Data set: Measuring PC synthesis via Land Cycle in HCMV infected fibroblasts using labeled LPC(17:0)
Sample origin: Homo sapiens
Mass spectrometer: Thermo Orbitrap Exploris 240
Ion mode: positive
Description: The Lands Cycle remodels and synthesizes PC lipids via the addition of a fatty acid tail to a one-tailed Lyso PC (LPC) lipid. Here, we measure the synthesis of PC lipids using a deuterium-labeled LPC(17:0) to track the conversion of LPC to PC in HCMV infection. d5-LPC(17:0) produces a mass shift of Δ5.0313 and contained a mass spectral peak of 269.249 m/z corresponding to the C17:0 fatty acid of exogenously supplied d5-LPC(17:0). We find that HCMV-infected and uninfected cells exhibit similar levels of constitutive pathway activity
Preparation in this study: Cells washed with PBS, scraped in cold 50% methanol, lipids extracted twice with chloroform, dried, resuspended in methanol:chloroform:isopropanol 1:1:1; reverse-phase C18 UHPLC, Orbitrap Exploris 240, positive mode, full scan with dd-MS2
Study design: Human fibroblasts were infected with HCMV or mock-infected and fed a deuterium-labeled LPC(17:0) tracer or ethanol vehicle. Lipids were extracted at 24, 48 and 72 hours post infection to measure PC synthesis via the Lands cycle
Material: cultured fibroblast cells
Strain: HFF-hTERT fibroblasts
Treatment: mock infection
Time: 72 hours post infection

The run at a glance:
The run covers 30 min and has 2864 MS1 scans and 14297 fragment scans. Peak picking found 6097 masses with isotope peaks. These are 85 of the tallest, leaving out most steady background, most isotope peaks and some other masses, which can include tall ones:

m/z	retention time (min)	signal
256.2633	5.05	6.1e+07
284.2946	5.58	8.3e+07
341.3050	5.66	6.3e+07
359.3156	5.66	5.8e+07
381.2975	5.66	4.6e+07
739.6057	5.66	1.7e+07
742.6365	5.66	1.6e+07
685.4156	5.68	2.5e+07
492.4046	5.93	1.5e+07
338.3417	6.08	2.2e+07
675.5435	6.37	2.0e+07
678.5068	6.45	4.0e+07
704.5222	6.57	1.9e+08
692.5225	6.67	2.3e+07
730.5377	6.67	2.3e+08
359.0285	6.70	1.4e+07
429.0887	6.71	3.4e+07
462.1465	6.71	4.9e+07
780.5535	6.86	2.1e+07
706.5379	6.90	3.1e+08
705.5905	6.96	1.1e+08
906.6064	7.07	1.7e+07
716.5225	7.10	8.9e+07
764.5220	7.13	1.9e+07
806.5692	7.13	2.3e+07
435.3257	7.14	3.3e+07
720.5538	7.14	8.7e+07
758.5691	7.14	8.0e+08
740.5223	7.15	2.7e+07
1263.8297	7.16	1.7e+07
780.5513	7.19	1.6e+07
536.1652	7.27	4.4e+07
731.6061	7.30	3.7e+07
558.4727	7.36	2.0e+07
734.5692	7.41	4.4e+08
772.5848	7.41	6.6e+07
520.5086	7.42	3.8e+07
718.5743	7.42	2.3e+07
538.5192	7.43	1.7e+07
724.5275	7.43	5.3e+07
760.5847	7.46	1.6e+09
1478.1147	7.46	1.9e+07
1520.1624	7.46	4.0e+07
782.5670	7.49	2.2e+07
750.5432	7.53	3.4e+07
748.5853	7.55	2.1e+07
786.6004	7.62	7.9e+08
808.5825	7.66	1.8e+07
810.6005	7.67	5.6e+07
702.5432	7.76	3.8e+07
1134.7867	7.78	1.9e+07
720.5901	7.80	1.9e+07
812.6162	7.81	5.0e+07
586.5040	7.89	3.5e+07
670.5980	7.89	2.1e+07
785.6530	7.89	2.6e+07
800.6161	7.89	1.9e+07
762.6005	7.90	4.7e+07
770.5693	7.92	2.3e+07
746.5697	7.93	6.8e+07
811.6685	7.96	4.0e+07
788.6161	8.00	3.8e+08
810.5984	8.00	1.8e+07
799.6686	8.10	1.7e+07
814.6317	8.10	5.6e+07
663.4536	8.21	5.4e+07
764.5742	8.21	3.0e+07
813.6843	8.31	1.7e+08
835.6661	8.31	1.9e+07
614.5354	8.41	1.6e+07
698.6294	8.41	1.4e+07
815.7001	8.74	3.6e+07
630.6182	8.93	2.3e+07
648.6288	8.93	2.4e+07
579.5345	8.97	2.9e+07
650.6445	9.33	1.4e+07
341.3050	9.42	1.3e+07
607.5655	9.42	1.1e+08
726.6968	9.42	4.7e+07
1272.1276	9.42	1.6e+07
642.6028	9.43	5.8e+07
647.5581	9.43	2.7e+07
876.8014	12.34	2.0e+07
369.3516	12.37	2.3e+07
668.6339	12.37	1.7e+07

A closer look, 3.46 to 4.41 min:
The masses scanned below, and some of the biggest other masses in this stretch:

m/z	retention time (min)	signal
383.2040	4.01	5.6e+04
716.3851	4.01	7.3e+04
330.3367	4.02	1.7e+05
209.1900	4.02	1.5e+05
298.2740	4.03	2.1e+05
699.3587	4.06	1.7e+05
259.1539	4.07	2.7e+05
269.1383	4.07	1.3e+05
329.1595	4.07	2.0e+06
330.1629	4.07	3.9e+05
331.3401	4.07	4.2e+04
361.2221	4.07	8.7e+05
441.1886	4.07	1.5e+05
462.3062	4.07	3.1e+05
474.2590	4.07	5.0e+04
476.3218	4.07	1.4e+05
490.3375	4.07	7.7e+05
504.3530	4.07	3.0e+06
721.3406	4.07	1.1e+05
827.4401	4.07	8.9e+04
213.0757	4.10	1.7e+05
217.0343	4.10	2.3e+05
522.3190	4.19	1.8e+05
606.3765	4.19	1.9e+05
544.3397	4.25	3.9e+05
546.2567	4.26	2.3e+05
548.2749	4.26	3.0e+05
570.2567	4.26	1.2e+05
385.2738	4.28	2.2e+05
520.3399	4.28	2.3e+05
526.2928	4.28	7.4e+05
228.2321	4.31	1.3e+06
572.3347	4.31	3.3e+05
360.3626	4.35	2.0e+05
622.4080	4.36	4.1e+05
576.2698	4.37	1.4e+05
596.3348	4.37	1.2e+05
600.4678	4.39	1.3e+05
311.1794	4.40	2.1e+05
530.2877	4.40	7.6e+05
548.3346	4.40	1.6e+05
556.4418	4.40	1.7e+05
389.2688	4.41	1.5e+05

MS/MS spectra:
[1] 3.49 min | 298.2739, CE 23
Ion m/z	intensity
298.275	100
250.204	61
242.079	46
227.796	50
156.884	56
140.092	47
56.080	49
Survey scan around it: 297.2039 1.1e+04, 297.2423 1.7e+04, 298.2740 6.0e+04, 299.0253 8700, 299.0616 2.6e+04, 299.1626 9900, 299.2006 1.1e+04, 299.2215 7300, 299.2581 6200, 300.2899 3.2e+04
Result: Ion formula probably C18H36NO2+. Some main peaks are unassigned, so the spectrum may be mixed.

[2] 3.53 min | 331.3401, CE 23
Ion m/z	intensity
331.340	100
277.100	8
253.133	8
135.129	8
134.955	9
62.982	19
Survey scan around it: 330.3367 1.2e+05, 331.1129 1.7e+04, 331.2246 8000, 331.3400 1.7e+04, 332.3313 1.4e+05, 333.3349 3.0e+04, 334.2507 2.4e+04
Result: Ion formula probably C20H44NO2+. What was isolated is the M+1 isotope of that ion. The spectrum may be mixed.

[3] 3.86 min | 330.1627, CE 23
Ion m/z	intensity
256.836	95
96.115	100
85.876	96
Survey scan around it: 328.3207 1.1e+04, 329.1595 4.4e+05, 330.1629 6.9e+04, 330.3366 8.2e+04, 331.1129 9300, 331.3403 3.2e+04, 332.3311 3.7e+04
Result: Ion formula probably C16H25O7+. What was isolated is the M+1 isotope of that ion. The spectrum may be mixed.

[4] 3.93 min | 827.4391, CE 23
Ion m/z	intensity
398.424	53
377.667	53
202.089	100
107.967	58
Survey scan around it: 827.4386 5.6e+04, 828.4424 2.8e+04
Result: Ion formula probably C40H68NaO16+. This scan alone may not settle the call. Some main peaks are unassigned, so the spectrum may be mixed.

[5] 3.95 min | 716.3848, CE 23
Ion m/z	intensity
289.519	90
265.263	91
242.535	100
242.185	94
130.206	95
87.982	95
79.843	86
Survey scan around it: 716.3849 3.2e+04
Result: Ion formula probably C35H58NO14+. This ion alone may not settle the call. Some main peaks are unassigned, so the spectrum may be mixed.

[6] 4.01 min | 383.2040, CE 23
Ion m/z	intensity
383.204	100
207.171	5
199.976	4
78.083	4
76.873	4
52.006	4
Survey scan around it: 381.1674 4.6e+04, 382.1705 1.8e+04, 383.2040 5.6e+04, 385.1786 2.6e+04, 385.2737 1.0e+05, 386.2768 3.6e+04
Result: Tentatively Tributyl citrate, CCCCOC(=O)CC(O)(CC(=O)OCCCC)C(=O)OCCCC (C18H32O7, [M+Na]+).

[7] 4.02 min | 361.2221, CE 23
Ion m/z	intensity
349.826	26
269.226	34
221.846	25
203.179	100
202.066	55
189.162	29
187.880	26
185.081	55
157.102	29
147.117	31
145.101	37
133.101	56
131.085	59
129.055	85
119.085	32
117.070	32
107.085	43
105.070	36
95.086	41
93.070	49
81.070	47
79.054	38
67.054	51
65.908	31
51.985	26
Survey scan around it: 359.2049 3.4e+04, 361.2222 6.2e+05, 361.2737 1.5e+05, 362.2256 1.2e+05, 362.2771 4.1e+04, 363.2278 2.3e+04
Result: Ion formula probably C18H33O7+. (p = 0.57).
Peak assignments: 67.054: C5H7+; 79.054: C6H7+; 81.070: C6H9+; 93.070: C7H9+; 95.086: C7H11+; 105.070: C8H9+; 107.085: C8H11+; 117.070: C9H9+; 119.085: C9H11+; 129.055: C6H9O3+; 131.085: C10H11+; 133.101: C10H13+; 145.101: C11H13+; 147.117: C11H15+; 157.102: C12H13+; 185.081: C9H13O4+; 203.179: C15H23+

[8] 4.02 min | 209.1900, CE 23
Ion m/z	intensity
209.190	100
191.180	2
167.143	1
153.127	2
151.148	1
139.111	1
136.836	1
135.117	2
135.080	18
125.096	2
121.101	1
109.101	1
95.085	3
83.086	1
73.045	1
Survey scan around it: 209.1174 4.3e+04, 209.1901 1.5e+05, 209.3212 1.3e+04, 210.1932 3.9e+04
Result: The ion is C14H25O+.

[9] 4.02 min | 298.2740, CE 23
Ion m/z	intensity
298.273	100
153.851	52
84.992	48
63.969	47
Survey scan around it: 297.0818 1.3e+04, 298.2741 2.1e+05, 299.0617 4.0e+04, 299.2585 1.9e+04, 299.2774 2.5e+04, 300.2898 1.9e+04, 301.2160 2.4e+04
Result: Ion formula probably C18H36NO2+. Some main peaks are unassigned, so the spectrum may be mixed.

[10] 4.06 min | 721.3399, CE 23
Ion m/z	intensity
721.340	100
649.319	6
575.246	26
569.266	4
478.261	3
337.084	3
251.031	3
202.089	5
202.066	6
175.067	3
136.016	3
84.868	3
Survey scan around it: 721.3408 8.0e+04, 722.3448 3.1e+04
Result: Ion formula probably C35H54NaO14+. This scan alone may not settle the call. (p = 0.72).
Peak assignments: 136.016: C7H4O3+•; 251.031: C13H8NaO4+; 575.246: C28H40NaO11+; 649.319: C32H50NaO12+ (loss of C3H4O2); 721.340: precursor

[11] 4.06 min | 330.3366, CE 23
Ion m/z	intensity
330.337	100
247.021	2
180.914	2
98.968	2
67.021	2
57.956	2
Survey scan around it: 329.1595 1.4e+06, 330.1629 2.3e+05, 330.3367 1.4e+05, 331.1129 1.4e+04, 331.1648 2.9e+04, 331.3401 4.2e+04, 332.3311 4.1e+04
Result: Ion formula probably C20H44NO2+. The spectrum may be mixed.

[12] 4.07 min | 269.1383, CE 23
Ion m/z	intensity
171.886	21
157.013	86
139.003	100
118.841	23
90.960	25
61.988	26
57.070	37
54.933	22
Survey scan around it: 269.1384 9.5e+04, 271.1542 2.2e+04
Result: Ion C14H21O5+, likely [M+H]+ of C14H20O5; structure open. (p = 0.88). Class: Furans.
Peak assignments: 57.070: C4H9+; 157.013: C6H5O5+

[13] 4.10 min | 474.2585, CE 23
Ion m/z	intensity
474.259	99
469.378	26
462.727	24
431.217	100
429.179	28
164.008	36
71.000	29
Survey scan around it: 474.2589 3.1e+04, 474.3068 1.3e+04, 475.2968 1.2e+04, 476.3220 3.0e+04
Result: Likely the lipid LPE 16:1 (C21H42NO7P, [M+Na]+). This ion alone may not settle the call. (p = 0.71).
Peak assignments: 164.008: C2H8NNaO4P+; 431.217: C19H37NaO7P+ (loss of C2H5N); 474.259: precursor

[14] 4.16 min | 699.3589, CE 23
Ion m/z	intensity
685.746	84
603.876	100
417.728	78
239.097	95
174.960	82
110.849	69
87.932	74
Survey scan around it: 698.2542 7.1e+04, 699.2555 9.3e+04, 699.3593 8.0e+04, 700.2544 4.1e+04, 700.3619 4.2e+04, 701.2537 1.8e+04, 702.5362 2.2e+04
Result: Ion formula probably C35H55O14+. This ion alone may not settle the call. Some main peaks are unassigned, so the spectrum may be mixed. The spectrum may be mixed.

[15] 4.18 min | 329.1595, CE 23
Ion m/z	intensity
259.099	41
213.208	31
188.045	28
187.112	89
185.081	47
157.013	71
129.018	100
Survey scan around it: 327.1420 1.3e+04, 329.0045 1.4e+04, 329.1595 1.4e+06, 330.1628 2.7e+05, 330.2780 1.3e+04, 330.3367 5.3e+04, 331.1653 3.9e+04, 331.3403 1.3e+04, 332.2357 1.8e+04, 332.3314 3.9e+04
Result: Ion formula probably C16H25O7+. (p = 0.59).
Peak assignments: 129.018: C5H5O4+; 157.013: C6H5O5+; 185.081: C9H13O4+; 187.112: C13H15O+
Chance of each structure for C16H26O8 [M+H-H2O]+: CCCCOC(=O)CC(O)(CC(=O)OC(C)=O)C(=O)OCCCC: 0.06; CCCCOC(=O)CC(O)(CC(=O)OCCCC)C(=O)OC(C)=O: 0.04; something else: 0.90

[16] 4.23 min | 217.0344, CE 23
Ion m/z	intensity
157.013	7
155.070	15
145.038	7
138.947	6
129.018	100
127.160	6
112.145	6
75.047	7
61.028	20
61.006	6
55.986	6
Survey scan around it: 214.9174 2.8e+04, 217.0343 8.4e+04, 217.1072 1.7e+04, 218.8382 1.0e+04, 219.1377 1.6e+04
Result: Ion formula probably C8H9O7+. The call may need more than this one scan. (p = 0.82).
Peak assignments: 61.028: C2H5O2+; 129.018: C5H5O4+ (loss of C3H4O3); 157.013: C6H5O5+ (loss of C2H4O2)
Chance of each structure for C8H10O8 [M+H-H2O]+: Citric acid acetate, CC(=O)OC(CC(=O)O)(CC(=O)O)C(=O)O: 0.07; Acetyl citrate, CC(=O)OC(=O)CC(O)(CC(=O)O)C(=O)O: 0.06; 3-acetyloxycarbonyl-3-hydroxypentanedioic acid, CC(=O)OC(=O)C(O)(CC(=O)O)CC(=O)O: 0.03; something else: 0.84

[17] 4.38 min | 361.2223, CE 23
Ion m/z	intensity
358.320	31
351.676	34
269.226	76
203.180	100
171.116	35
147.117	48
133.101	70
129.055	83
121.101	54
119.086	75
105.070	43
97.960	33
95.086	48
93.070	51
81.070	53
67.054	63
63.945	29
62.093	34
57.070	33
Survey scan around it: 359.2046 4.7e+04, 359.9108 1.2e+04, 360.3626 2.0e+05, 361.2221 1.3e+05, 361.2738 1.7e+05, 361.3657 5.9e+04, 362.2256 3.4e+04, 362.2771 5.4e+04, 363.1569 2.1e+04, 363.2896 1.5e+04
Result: Ion formula probably C18H33O7+. (p = 0.54) The spectrum may be mixed.
Peak assignments: 57.070: C4H9+; 67.054: C5H7+; 81.070: C6H9+; 93.070: C7H9+; 95.086: C7H11+; 105.070: C8H9+; 119.086: C9H11+; 121.101: C9H13+; 129.055: C6H9O3+; 133.101: C10H13+; 147.117: C11H15+; 171.116: C13H15+; 203.180: C15H23+

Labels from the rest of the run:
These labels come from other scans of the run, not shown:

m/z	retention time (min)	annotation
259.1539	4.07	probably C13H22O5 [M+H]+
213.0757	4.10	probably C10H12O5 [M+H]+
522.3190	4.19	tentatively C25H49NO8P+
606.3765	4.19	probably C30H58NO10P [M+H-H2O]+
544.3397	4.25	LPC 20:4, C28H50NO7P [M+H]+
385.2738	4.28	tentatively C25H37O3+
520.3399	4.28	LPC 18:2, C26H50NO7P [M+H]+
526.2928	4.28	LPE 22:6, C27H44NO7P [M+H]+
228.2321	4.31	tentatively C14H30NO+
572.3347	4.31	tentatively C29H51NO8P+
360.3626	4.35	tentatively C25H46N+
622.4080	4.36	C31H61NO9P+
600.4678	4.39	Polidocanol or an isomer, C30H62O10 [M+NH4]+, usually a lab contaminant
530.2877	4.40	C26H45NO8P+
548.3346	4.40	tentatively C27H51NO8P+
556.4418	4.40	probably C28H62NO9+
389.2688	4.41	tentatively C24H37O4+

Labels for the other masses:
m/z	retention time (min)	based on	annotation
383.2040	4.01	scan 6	tentatively Tributyl citrate, C18H32O7 [M+Na]+, usually a lab contaminant
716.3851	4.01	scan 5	tentatively C35H58NO14+ (the spectrum may be mixed)
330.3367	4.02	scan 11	tentatively C20H44NO2+ (the spectrum may be mixed)
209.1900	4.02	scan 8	probably C14H25O+
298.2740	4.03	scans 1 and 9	tentatively C18H36NO2+ (the spectrum may be mixed)
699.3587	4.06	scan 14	tentatively C35H55O14+ (the spectrum may be mixed)
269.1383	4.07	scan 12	probably C14H20O5 [M+H]+
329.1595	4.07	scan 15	tentatively C16H25O7+
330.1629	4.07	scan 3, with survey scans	probably an isotope peak of 329.1595
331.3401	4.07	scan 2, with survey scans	probably an isotope peak of 330.3367
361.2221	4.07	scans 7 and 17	tentatively C18H33O7+
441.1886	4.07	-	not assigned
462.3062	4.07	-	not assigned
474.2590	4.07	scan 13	likely LPE 16:1, C21H42NO7P [M+Na]+
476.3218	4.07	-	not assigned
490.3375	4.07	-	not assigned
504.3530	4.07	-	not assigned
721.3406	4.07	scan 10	tentatively C35H54NaO14+
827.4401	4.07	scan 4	tentatively C40H68NaO16+ (the spectrum may be mixed)
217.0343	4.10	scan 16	tentatively C8H9O7+
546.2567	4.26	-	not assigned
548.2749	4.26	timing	probably [M+Na]+ of the molecule that gives 526.2928 (LPE 22:6)
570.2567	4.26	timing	probably [M+2Na-H]+ of the molecule that gives 526.2928 (LPE 22:6)
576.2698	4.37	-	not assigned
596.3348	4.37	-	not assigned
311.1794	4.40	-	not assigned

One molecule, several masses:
- At 4.28 min, 3 masses probably come from one molecule, LPE 22:6 (C27H44NO7P): 526.2928 [M+H]+, 548.2749 [M+Na]+ and 570.2567 [M+2Na-H]+.